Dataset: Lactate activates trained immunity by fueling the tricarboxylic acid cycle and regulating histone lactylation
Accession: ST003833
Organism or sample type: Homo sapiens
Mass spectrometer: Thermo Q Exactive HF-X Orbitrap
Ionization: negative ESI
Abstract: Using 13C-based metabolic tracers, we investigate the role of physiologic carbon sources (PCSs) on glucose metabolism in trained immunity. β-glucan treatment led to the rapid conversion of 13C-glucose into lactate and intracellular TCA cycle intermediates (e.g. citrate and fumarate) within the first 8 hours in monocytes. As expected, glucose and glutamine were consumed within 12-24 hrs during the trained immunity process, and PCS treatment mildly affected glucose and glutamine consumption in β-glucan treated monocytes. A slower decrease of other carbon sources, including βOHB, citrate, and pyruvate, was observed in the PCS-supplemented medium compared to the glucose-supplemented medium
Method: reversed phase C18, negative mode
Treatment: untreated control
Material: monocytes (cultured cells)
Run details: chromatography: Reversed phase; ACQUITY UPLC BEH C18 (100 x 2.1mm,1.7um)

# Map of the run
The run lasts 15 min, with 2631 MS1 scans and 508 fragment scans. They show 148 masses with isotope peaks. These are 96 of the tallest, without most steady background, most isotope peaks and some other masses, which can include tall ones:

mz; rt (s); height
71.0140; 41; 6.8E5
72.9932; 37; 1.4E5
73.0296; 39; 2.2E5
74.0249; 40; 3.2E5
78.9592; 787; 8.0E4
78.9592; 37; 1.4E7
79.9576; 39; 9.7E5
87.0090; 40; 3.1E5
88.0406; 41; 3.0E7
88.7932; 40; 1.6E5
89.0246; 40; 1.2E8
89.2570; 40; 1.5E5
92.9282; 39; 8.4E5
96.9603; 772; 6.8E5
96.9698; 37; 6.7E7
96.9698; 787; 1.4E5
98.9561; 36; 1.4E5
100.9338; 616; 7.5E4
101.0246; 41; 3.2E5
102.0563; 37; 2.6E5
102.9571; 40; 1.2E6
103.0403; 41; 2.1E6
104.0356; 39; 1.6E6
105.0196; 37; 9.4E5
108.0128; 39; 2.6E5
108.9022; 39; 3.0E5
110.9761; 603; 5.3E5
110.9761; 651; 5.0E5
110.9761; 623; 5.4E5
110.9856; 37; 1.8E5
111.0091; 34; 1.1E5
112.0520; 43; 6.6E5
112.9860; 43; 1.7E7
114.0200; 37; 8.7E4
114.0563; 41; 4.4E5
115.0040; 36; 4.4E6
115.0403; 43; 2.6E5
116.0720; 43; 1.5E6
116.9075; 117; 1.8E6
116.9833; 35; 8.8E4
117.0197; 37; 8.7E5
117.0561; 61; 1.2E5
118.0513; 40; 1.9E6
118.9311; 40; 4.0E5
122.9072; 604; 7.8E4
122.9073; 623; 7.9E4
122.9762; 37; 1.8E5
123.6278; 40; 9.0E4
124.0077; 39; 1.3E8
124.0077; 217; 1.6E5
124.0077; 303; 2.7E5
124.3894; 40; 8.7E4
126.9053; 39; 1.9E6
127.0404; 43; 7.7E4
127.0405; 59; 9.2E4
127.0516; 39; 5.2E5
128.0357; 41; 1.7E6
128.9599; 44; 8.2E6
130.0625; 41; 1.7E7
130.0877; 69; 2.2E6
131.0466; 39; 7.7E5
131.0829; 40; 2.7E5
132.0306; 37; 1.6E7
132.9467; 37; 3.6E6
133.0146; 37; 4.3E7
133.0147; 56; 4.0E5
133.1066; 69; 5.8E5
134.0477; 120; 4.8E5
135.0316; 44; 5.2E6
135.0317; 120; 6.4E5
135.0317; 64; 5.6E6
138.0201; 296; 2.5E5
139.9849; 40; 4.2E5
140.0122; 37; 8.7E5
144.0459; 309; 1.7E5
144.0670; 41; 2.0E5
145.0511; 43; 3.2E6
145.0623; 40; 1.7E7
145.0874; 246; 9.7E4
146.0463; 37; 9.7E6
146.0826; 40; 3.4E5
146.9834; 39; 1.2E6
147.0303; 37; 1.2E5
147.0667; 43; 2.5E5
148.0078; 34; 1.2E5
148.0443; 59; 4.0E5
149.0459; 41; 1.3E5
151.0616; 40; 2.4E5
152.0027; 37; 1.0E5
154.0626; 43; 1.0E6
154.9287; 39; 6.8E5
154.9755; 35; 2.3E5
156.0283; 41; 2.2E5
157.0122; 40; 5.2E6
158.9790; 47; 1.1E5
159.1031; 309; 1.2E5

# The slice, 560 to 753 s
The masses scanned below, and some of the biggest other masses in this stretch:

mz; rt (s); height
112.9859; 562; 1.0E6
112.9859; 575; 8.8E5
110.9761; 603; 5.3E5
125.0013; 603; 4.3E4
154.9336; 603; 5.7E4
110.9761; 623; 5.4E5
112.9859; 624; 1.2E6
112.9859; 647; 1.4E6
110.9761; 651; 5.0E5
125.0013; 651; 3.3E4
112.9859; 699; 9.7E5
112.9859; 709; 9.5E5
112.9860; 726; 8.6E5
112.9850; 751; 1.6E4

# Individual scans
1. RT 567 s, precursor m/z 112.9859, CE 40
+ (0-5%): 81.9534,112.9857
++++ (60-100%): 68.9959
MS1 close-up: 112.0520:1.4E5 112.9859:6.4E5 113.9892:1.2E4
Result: Ion C2F3O2-, likely [M-H]- of C2HF3O2; structure open. (p = 0.99). Class: Carboxylic acids and derivatives.
Peak formulas, by exact mass:
  112.9857 = C2F3O2- (precursor)
  68.9959 = CF3-
Chance of each structure for C2HF3O2 [M-H]-:
  Trifluoroacetic acid, O=C(O)C(F)(F)F, p=46%
  2,2-difluoro-2-hydroxyacetyl fluoride, O=C(F)C(O)(F)F, p=3%
  none of these, p=51%

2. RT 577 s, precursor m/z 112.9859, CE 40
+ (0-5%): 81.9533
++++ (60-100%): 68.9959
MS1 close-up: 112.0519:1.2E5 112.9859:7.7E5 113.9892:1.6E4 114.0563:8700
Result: [M-H]- of C2HF3O2, probably Trifluoroacetic acid, O=C(O)C(F)(F)F. (p = 0.82). Class: Carboxylic acids and derivatives.
Peak formulas, by exact mass:
  68.9959 = CF3-
Chance of each structure for C2HF3O2 [M-H]-:
  Trifluoroacetic acid, O=C(O)C(F)(F)F, p=82%
  none of these, p=18%

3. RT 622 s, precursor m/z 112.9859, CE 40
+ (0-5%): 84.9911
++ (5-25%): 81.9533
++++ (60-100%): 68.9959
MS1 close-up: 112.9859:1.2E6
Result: [M-H]- of C2HF3O2, probably Trifluoroacetic acid, O=C(O)C(F)(F)F. (p = 0.80). Class: Carboxylic acids and derivatives.
Peak formulas, by exact mass:
  68.9959 = CF3-
Chance of each structure for C2HF3O2 [M-H]-:
  Trifluoroacetic acid, O=C(O)C(F)(F)F, p=80%
  none of these, p=20%

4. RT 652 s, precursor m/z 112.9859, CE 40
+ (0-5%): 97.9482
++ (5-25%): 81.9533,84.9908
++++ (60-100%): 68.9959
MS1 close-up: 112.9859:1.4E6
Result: [M-H]- of C2HF3O2, probably Trifluoroacetic acid, O=C(O)C(F)(F)F. (p = 0.78). Class: Carboxylic acids and derivatives. A better scan would help confirm this.
Peak formulas, by exact mass:
  84.9908 = CF3O-
  68.9959 = CF3-
Chance of each structure for C2HF3O2 [M-H]-:
  Trifluoroacetic acid, O=C(O)C(F)(F)F, p=78%
  none of these, p=22%

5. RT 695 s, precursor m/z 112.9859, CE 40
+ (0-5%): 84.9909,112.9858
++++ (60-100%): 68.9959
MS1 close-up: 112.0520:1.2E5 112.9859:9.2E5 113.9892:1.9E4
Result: [M-H]- of C2HF3O2, probably Trifluoroacetic acid, O=C(O)C(F)(F)F. (p = 0.82). Class: Carboxylic acids and derivatives.
Peak formulas, by exact mass:
  112.9858 = C2F3O2- (precursor)
  68.9959 = CF3-
Chance of each structure for C2HF3O2 [M-H]-:
  Trifluoroacetic acid, O=C(O)C(F)(F)F, p=82%
  none of these, p=18%

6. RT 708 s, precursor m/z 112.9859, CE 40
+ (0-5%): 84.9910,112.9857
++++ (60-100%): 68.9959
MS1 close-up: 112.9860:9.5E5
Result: Ion C2F3O2-, likely [M-H]- of C2HF3O2; structure open. (p = 0.97). Class: Carboxylic acids and derivatives.
Peak formulas, by exact mass:
  112.9857 = C2F3O2- (precursor)
  68.9959 = CF3-
Chance of each structure for C2HF3O2 [M-H]-:
  Trifluoroacetic acid, O=C(O)C(F)(F)F, p=47%
  2,2-difluoro-2-hydroxyacetyl fluoride, O=C(F)C(O)(F)F, p=5%
  none of these, p=48%

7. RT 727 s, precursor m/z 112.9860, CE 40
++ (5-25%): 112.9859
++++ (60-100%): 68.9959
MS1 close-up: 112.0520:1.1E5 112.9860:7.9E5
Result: [M-H]- of C2HF3O2; best candidate, uncertain: Trifluoroacetic acid, O=C(O)C(F)(F)F. (p = 0.54). Class: Carboxylic acids and derivatives. A better scan would help confirm this.
Peak formulas, by exact mass:
  112.9859 = C2F3O2- (precursor)
  68.9959 = CF3-
Chance of each structure for C2HF3O2 [M-H]-:
  Trifluoroacetic acid, O=C(O)C(F)(F)F, p=54%
  2,2-difluoro-2-hydroxyacetyl fluoride, O=C(F)C(O)(F)F, p=9%
  3,3,4-trifluorodioxetane, FC1OOC1(F)F, p=4%
  none of these, p=33%

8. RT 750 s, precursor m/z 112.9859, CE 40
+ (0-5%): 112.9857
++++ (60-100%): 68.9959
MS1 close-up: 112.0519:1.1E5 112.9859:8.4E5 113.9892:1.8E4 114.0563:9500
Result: Ion C2F3O2-, likely [M-H]- of C2HF3O2; structure open. (p = 0.97). Class: Carboxylic acids and derivatives.
Peak formulas, by exact mass:
  112.9857 = C2F3O2- (precursor)
  68.9959 = CF3-
Chance of each structure for C2HF3O2 [M-H]-:
  Trifluoroacetic acid, O=C(O)C(F)(F)F, p=49%
  2,2-difluoro-2-hydroxyacetyl fluoride, O=C(F)C(O)(F)F, p=5%
  3,3,4-trifluorodioxetane, FC1OOC1(F)F, p=3%
  none of these, p=43%

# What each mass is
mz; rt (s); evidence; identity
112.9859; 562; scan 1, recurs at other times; probably C2HF3O2 [M-H]- (perhaps background, or a peak's tail)
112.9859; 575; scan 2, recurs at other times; likely Trifluoroacetic acid, C2HF3O2 [M-H]-, usually a lab contaminant (perhaps background, or a peak's tail)
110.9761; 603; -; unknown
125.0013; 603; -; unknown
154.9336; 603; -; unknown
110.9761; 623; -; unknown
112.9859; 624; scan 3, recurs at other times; likely Trifluoroacetic acid, C2HF3O2 [M-H]-, usually a lab contaminant (perhaps background, or a peak's tail)
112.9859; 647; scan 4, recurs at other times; likely Trifluoroacetic acid, C2HF3O2 [M-H]-, usually a lab contaminant (perhaps background, or a peak's tail)
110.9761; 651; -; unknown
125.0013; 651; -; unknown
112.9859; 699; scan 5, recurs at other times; likely Trifluoroacetic acid, C2HF3O2 [M-H]-, usually a lab contaminant (perhaps background, or a peak's tail)
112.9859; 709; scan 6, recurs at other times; probably C2HF3O2 [M-H]- (perhaps background, or a peak's tail)
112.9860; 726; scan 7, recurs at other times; tentatively Trifluoroacetic acid, C2HF3O2 [M-H]-, usually a lab contaminant (perhaps background, or a peak's tail)
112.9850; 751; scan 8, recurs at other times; probably C2HF3O2 [M-H]- (perhaps background, or a peak's tail)